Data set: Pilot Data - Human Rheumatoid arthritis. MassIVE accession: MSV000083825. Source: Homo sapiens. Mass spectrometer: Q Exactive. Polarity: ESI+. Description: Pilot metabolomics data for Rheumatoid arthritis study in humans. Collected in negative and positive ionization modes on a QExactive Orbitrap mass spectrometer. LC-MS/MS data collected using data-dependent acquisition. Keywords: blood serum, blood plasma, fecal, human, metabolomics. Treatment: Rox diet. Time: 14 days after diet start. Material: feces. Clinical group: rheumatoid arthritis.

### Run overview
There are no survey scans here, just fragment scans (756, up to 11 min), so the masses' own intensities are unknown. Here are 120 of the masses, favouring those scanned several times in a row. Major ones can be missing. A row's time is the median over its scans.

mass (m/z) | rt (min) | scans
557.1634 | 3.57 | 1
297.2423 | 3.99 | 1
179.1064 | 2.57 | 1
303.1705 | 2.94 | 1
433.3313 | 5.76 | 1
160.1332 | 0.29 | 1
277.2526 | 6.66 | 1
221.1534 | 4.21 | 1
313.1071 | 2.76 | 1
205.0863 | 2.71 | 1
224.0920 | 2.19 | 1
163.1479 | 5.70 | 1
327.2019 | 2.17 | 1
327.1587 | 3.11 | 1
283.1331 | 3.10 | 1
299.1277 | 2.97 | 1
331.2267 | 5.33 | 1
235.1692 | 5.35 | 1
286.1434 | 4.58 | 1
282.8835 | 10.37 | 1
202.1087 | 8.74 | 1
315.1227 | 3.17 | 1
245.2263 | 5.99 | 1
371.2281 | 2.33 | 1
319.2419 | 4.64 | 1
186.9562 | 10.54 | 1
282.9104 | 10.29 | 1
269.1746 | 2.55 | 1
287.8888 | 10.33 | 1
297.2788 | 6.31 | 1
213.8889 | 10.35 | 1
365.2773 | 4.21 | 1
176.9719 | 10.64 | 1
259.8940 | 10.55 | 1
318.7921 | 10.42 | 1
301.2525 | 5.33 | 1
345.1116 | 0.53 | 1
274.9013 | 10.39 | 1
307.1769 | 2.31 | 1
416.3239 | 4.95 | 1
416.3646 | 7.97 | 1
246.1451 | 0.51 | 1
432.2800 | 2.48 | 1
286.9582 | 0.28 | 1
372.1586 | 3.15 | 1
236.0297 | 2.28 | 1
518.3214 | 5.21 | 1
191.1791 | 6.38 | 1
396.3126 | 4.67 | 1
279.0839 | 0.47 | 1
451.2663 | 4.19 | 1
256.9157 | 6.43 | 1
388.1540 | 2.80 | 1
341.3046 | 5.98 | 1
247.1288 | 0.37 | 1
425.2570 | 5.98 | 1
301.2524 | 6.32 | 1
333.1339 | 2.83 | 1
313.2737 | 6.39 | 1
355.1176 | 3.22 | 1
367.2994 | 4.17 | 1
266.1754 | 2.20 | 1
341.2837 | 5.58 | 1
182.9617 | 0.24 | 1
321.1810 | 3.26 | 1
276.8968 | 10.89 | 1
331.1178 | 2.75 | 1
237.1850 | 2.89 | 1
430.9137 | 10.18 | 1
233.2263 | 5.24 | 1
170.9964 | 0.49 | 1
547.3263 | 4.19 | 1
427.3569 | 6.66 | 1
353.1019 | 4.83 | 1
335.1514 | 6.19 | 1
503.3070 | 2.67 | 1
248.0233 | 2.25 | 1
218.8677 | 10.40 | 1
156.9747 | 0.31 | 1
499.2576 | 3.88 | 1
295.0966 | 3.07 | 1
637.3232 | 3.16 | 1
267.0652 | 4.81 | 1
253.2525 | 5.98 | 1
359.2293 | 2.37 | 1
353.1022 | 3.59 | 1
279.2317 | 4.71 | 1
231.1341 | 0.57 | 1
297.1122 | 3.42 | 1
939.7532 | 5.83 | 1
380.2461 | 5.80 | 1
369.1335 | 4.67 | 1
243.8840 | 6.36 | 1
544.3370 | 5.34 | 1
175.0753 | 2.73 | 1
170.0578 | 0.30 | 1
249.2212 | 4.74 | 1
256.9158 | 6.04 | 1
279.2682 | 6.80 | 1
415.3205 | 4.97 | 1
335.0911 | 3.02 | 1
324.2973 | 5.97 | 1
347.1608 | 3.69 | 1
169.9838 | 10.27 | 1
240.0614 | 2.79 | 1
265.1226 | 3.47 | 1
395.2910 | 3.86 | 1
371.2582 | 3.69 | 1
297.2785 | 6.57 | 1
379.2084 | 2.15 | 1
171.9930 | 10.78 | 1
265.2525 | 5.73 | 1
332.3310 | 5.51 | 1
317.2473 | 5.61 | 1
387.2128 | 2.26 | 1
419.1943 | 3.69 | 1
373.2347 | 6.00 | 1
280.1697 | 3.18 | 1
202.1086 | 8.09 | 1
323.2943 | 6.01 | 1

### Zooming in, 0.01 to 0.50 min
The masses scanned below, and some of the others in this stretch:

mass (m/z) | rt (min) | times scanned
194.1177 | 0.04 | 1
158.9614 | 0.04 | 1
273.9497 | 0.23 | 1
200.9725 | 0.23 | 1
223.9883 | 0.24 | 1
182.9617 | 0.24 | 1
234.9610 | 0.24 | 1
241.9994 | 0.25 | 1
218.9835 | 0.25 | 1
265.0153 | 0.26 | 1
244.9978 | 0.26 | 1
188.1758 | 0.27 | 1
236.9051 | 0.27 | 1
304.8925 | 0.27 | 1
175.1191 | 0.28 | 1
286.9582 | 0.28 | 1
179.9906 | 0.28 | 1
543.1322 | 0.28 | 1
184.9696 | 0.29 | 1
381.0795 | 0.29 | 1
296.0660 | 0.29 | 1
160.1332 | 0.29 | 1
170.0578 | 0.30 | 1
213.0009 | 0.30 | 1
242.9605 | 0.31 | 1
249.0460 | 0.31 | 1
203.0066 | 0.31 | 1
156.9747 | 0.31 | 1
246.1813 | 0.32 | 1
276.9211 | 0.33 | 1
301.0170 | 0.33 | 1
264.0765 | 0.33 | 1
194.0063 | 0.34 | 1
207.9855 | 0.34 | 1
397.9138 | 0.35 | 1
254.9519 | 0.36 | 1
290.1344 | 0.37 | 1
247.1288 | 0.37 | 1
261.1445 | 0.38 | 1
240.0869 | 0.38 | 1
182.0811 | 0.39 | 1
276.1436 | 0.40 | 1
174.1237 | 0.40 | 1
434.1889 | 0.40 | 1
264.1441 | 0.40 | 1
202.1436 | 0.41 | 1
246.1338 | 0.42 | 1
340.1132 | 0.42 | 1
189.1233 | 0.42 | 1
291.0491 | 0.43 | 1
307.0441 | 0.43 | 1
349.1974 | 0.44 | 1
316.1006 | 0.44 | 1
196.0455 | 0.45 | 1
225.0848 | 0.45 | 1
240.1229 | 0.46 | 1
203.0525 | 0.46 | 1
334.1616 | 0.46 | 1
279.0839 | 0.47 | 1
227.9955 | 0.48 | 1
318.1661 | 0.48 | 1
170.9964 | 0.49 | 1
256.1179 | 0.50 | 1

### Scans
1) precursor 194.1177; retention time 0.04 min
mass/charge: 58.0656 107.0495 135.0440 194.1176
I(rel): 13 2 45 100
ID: Tentatively (4-carboxyphenyl)methyl-trimethylazanium, C[N+](C)(C)Cc1ccc(C(=O)O)cc1 (C11H16NO2, [M]+). Confidence 0.58.
Peaks: 58.0656 C3H8N+; 107.0495 C7H7O+ (loss of C4H9NO); 135.0440 C8H7O2+ (loss of C3H9N); 194.1176 C11H16NO2+ precursor
Ranked candidates for C11H16NO2 [M]+: 0.58 (4-carboxyphenyl)methyl-trimethylazanium, C[N+](C)(C)Cc1ccc(C(=O)O)cc1; 0.06 (3-carboxyphenyl)methyl-trimethylazanium, C[N+](C)(C)Cc1cccc(C(=O)O)c1; 0.36 not listed

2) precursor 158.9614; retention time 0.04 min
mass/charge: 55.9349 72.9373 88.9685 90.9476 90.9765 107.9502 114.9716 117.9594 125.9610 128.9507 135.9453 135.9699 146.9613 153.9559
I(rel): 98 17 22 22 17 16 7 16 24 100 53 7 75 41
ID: Reads as salt cluster ion. Confidence 0.80.

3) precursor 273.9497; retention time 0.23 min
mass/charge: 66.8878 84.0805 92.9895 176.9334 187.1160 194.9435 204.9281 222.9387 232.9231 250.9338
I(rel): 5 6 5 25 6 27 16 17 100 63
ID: Reads as inorganic or metal-containing ion. Confidence 0.80.

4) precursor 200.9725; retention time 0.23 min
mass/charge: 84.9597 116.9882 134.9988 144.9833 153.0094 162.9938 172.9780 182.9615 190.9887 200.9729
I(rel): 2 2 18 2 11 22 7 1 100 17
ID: Likely calcium adduct ion: CaC8H3NO3+. Confidence 0.93.

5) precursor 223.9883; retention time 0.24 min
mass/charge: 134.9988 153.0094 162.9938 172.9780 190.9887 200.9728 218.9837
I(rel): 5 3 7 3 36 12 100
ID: Reads as metal adduct ion. Confidence 0.58.

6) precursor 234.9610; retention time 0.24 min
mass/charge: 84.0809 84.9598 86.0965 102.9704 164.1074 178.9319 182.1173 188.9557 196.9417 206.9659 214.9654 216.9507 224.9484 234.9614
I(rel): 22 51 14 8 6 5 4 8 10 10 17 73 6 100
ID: Reads as inorganic or metal-containing ion. A better scan would help confirm this. Confidence 0.78.

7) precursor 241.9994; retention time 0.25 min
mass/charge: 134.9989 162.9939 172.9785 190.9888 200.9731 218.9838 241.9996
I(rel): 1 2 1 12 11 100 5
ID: Reads as inorganic or metal-containing ion. Confidence 0.80.

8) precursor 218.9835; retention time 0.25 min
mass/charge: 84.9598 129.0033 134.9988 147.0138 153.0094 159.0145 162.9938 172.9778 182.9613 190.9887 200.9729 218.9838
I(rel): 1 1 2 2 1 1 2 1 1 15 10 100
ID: Tentative composition C7H4N2NaO3S+. This spectrum alone may not be enough to confirm it. Confidence 0.69.
Peaks: 134.9988 C4H4N2NaS+ (loss of C3O3); 162.9938 C5H4N2NaOS+ (loss of C2O2); 190.9887 C6H4N2NaO2S+ (loss of CO); 218.9838 C7H4N2NaO3S+ precursor

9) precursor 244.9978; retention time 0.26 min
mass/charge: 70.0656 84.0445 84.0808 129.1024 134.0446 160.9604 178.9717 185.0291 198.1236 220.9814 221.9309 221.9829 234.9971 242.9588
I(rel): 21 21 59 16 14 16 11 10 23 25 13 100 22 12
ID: No annotation.

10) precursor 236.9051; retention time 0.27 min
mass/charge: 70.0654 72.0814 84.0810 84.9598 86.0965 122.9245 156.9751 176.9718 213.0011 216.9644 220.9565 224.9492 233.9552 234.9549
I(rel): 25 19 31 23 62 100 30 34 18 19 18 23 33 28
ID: Unknown.

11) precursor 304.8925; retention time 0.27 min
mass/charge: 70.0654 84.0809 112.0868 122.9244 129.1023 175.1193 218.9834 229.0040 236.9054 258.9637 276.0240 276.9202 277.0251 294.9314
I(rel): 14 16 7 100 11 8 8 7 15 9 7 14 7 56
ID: Small ions: 84.0809 C5H10N+, 70.0654 C4H8N+.

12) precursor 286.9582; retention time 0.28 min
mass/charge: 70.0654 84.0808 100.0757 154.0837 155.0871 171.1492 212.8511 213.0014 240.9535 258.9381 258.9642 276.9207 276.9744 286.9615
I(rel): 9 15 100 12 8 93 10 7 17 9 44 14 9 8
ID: Neutral losses: CO to 258.9642, CH2O2 to 240.9535. Small ions: 84.0808 C5H10N+, 70.0654 C4H8N+.

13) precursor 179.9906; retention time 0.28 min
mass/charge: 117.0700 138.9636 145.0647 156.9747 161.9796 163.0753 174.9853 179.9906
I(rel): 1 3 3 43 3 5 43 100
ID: Reads as inorganic or metal-containing ion. A better scan would help confirm this. Confidence 0.78.

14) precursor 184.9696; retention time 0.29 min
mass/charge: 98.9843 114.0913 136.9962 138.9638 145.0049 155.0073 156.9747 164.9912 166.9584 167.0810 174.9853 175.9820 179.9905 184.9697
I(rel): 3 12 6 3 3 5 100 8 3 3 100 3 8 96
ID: Neutral losses: CO to 156.9747.

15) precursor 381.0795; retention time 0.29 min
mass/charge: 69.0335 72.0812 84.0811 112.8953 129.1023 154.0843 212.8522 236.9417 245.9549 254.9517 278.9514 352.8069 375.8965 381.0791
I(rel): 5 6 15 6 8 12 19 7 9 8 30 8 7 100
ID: Reads as inorganic or metal-containing ion. Confidence 0.65.

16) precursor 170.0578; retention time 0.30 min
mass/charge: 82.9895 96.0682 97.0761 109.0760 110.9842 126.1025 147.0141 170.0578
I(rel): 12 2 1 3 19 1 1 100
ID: Neutral losses: C3H9N to 110.9842. Candidate ion formulas, none certain: C4H13NO4P+, score 0.56. If C4H13NO4P+: fragment formulas: 110.9842 CH4O4P+, 82.9895 H4O3P+.

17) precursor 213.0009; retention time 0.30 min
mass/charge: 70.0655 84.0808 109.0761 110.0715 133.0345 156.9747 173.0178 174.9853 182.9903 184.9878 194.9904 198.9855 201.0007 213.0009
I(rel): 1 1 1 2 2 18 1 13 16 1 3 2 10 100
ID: Neutral losses: H2O to 194.9904, CH2O to 182.9903, HPO3 to 133.0345. Candidate ion formulas, none certain: C6H6NaO7+, score 0.38.

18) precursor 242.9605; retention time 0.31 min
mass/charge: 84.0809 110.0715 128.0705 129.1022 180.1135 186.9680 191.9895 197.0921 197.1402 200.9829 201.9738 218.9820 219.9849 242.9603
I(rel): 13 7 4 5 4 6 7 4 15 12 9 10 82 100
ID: No annotation.

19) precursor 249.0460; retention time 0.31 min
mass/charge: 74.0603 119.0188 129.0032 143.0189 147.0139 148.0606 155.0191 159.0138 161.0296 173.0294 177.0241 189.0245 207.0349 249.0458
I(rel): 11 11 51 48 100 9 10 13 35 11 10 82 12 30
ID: Neutral losses: C2H2O to 207.0349, C2H4O2 to 189.0245.

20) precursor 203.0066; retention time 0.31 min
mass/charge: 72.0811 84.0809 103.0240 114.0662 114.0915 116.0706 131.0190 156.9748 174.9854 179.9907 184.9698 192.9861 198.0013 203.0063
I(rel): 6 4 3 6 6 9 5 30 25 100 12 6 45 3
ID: Not annotated.

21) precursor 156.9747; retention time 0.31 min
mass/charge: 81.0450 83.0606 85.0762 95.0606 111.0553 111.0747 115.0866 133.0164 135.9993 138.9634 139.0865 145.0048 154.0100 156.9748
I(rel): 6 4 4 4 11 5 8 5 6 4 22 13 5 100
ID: Neutral losses: H2O to 138.9634.

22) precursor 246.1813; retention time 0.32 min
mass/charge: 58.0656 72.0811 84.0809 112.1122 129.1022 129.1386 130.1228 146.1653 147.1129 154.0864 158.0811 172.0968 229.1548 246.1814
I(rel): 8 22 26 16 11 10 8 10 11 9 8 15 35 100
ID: Likely formula C11H23N3O3 ([M+H]+, ion C11H24N3O3+). Confidence 0.96. Likely class: Carboxylic acids and derivatives.
Peaks: 58.0656 C3H8N+; 72.0811 C4H10N+; 84.0809 C5H10N+; 112.1122 C7H14N+; 129.1022 C6H13N2O+; 129.1386 C7H17N2+; 130.1228 C7H16NO+; 146.1653 C7H20N3+; 147.1129 C6H15N2O2+ (loss of C5H9NO); 154.0864 C8H12NO2+; 158.0811 C7H12NO3+ (loss of C4H12N2); 172.0968 C8H14NO3+ (loss of C3H10N2); 229.1548 C11H21N2O3+ (loss of NH3); 246.1814 C11H24N3O3+ precursor
Ranked candidates for C11H23N3O3 [M+H]+: 0.45 N8-succinylspermidine, NCCCNCCCCNC(=O)CCC(=O)O; 0.55 not listed

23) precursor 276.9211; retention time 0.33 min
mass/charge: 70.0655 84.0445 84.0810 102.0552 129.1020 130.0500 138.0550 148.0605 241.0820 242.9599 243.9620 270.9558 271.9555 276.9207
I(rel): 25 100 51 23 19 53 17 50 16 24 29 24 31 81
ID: Small ions: 70.0655 C4H8N+.

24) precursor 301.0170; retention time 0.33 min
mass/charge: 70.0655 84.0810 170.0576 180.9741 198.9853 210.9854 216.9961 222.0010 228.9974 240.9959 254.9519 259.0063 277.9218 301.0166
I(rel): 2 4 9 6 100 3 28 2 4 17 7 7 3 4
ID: Neutral losses: C2H4O2 to 240.9959. Candidate ion formulas, none certain: C9H10NaO10+, score 0.19.

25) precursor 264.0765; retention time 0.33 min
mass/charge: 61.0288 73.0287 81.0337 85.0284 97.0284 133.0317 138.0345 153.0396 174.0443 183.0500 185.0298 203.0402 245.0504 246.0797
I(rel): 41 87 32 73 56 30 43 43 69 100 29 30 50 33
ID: Small ions: 97.0284 C5H5O2+, 85.0284 C4H5O2+, 81.0337 C5H5O+, 73.0287 C3H5O2+, 61.0288 C2H5O2+.

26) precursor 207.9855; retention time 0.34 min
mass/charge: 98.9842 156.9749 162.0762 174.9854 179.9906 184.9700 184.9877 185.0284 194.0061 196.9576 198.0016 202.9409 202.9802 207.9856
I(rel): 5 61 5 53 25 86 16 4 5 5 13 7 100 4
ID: Reads as inorganic or metal-containing ion. Confidence 0.80.

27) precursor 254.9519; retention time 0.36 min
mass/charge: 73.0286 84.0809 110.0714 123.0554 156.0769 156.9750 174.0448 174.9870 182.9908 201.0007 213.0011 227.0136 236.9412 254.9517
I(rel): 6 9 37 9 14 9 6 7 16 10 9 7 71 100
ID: Neutral losses: H2O to 236.9412, H3PO4 to 156.9750.

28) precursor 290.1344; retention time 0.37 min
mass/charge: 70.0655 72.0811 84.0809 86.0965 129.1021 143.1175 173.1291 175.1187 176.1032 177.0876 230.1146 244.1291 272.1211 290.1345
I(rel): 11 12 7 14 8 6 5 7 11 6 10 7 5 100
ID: Tentative composition C11H20N3O6+. This spectrum alone may not be enough to confirm it. Confidence 0.71.
Peaks: 70.0655 C4H8N+; 72.0811 C4H10N+; 84.0809 C5H10N+; 86.0965 C5H12N+; 129.1021 C6H13N2O+; 143.1175 C7H15N2O+; 173.1291 C8H17N2O2+; 176.1032 C6H14N3O3+; 177.0876 C6H13N2O4+; 244.1291 C10H18N3O4+ (loss of CH2O2); 290.1345 C11H20N3O6+ precursor
Ranked candidates for C11H19N3O6 [M+H]+: 0.14 CC(=O)NC(C)C(=O)NC(CO)C(=O)NC(C)C(=O)O (in silico); 0.86 not listed

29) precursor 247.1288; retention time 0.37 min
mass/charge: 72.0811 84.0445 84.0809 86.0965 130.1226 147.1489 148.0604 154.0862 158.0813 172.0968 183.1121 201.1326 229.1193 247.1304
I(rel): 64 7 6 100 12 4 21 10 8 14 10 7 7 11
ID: Tentatively Val-Glu, CC(C)C(N)C(=O)NC(CCC(=O)O)C(=O)O or a related isomer (C10H18N2O5, [M+H]+). Confidence 0.70. Likely class: Carboxylic acids and derivatives.
Peaks: 72.0811 C4H10N+; 84.0445 C4H6NO+; 84.0809 C5H10N+; 86.0965 C5H12N+; 130.1226 C7H16NO+; 147.1489 C7H19N2O+ (loss of C3O4); 148.0604 C5H10NO4+ (loss of C5H9NO); 154.0862 C8H12NO2+ (loss of C2H7NO3); 158.0813 C7H12NO3+ (loss of C3H7NO2); 172.0968 C8H14NO3+ (loss of C2H5NO2); 183.1121 C9H15N2O2+ (loss of CH2O2 + H2O); 229.1193 C10H17N2O4+ (loss of H2O); 247.1304 C10H19N2O5+ precursor

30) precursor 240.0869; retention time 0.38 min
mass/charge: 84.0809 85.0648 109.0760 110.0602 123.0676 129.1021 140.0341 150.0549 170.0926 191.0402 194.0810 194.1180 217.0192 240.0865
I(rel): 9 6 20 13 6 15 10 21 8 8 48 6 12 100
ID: Tentative composition C11H14NO5+. Confidence 0.80. Likely class: Carboxylic acids and derivatives.
Peaks: 84.0809 C5H10N+; 85.0648 C5H9O+; 110.0602 C6H8NO+; 123.0676 C7H9NO+•; 140.0341 C6H6NO3+; 150.0549 C8H8NO2+ (loss of C3H6O3); 194.0810 C10H12NO3+ (loss of CH2O2); 240.0865 C11H14NO5+ precursor

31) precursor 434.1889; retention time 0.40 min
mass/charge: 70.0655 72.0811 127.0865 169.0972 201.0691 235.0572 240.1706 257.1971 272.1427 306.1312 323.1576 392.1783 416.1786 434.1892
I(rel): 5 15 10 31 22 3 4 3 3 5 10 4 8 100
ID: Likely formula C17H31N5O4S2 ([M+H]+, ion C17H32N5O4S2+). Confidence 0.87. Likely class: Carboxylic acids and derivatives.
Peaks: 70.0655 C4H8N+; 72.0811 C4H10N+; 127.0865 C6H11N2O+; 169.0972 C8H13N2O2+; 240.1706 C12H22N3O2+; 257.1971 C12H25N4O2+; 272.1427 C12H22N3O2S+; 306.1312 C12H24N3O2S2+; 323.1576 C12H27N4O2S2+; 392.1783 C15H30N5O3S2+ (loss of C2H2O); 416.1786 C17H30N5O3S2+ (loss of H2O); 434.1892 C17H32N5O4S2+ precursor

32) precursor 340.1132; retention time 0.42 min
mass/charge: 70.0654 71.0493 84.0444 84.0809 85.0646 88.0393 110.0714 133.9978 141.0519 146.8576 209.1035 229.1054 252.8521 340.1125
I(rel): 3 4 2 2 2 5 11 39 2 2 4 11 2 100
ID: Small ions: 110.0714 C5H8N3+, 88.0393 C3H6NO2+, 85.0646 C5H9O+, 84.0809 C5H10N+, 71.0493 C4H7O+, 70.0654 C4H8N+.

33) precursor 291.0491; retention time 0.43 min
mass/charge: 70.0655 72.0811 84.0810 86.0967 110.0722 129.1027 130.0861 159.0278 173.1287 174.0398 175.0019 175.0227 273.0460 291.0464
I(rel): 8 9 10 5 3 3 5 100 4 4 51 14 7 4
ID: Tentatively Deoxyinosine, O=c1[nH]cnc2c1ncn2C1CC(O)C(CO)O1 (C10H12N4O4, [M+K]+). Confidence 0.59.
Peaks: 70.0655 C4H8N+; 72.0811 C4H10N+; 84.0810 C5H10N+; 291.0464 C10H12KN4O4+ precursor
Ranked candidates for C10H12N4O4 [M+K]+: 0.59 Deoxyinosine, O=c1[nH]cnc2c1ncn2C1CC(O)C(CO)O1; 0.41 not listed

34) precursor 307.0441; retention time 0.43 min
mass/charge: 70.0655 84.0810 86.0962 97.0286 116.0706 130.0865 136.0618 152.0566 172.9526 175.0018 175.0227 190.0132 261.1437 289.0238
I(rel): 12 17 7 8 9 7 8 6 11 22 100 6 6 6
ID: Neutral losses: C5H8O4 to 175.0018. Small ions: 136.0618 C5H6N5+, 130.0865 C6H12NO2+, 116.0706 C5H10NO2+, 97.0286 C5H5O2+, 86.0962 C5H12N+, 84.0810 C5H10N+, 70.0655 C4H8N+. Candidate ion formulas, none certain: C8H12N4O7P+, score 0.26.

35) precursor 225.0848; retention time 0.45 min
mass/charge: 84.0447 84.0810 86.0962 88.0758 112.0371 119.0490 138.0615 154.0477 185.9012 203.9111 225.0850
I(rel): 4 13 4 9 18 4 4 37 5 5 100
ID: Likely formula C8H14N2O4 ([M+Na]+, ion C8H14N2NaO4+). Confidence 0.89. Likely class: Carboxylic acids and derivatives.
Peaks: 84.0447 C4H6NO+; 84.0810 C5H10N+; 86.0962 C5H12N+; 88.0758 C4H10NO+; 112.0371 C3H7NNaO2+; 119.0490 C8H7O+; 154.0477 C5H9NNaO3+ (loss of C3H5NO); 225.0850 C8H14N2NaO4+ precursor
Ranked candidates for C8H14N2O4 [M+Na]+: 0.12 Hydroxyprolyl-Alanine, CC(NC(=O)C1CC(O)CN1)C(=O)O; 0.12 2-[[(2S)-2-acetamidopropanoyl]amino]propanoic acid, CC(=O)NC(C)C(=O)NC(C)C(=O)O; 0.76 not listed

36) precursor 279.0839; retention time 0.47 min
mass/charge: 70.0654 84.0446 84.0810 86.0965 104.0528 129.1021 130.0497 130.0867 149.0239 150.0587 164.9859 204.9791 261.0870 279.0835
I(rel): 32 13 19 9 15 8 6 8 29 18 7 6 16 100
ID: Small ions: 130.0867 C6H12NO2+, 130.0497 C5H8NO3+, 129.1021 C6H13N2O+, 86.0965 C5H12N+, 84.0810 C5H10N+, 84.0446 C4H6NO+, 70.0654 C4H8N+.

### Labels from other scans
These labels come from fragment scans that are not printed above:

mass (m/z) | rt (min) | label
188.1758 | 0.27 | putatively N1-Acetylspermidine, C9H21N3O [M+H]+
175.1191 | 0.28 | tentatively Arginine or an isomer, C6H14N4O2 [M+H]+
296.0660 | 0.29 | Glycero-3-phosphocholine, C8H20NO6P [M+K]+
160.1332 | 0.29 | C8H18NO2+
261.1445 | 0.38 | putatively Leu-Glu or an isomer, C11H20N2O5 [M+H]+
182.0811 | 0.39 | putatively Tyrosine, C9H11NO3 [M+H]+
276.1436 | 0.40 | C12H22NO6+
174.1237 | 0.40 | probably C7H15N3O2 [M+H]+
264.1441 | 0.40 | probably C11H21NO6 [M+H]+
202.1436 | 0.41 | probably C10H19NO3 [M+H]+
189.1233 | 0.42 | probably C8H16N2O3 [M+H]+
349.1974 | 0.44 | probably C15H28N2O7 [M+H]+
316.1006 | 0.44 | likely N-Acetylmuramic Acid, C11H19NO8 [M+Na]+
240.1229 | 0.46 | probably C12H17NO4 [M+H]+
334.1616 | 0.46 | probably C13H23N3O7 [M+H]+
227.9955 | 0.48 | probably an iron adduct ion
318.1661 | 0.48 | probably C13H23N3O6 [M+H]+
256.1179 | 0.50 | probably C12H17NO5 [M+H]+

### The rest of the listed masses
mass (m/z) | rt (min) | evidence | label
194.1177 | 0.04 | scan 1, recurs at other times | tentatively (4-carboxyphenyl)methyl-trimethylazanium, C11H16NO2 [M]+, usually a lab contaminant (perhaps background, or a peak's tail)
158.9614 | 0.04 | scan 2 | probably a salt cluster ion
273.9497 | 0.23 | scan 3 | probably an inorganic or metal-containing ion
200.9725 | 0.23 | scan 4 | probably a calcium adduct ion
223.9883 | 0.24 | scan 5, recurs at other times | probably a metal adduct ion (perhaps background, or a peak's tail)
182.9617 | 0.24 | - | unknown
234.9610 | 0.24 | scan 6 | probably an inorganic or metal-containing ion
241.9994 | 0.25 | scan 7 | probably an inorganic or metal-containing ion
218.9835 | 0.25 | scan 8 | tentatively C7H4N2NaO3S+
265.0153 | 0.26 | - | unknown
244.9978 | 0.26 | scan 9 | unknown
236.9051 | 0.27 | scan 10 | unknown
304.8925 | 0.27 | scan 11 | unknown
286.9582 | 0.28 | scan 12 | unknown
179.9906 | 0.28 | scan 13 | probably an inorganic or metal-containing ion
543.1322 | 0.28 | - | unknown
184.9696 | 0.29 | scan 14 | unknown
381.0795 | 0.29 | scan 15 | probably an inorganic or metal-containing ion
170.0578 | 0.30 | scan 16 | unknown
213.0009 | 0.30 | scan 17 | unknown
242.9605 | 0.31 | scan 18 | unknown
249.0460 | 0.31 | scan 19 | unknown
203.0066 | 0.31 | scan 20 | unknown
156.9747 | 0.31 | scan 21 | unknown
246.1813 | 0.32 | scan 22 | probably C11H23N3O3 [M+H]+
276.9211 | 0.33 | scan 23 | unknown
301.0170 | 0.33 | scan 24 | unknown
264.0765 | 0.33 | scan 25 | unknown
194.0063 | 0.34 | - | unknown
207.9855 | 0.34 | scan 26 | probably an inorganic or metal-containing ion
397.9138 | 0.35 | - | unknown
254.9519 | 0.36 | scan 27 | unknown
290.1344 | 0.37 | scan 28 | tentatively C11H20N3O6+
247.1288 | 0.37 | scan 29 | tentatively Val-Glu or an isomer, C10H18N2O5 [M+H]+
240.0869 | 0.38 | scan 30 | tentatively C11H14NO5+
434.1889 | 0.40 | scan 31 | probably C17H31N5O4S2 [M+H]+
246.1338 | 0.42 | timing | probably [M+H-H2O]+ of the molecule that gives 264.1441 (C11H21NO6)
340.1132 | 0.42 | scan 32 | unknown
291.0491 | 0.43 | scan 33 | tentatively Deoxyinosine, C10H12N4O4 [M+K]+
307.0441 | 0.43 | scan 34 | unknown
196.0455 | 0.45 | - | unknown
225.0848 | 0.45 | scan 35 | probably C8H14N2O4 [M+Na]+
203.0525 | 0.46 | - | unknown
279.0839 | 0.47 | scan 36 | unknown
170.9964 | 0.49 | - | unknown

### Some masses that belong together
- At 0.40 min, 2 masses probably come from one molecule, C11H21NO6: 264.1441 [M+H]+ and 246.1338 [M+H-H2O]+.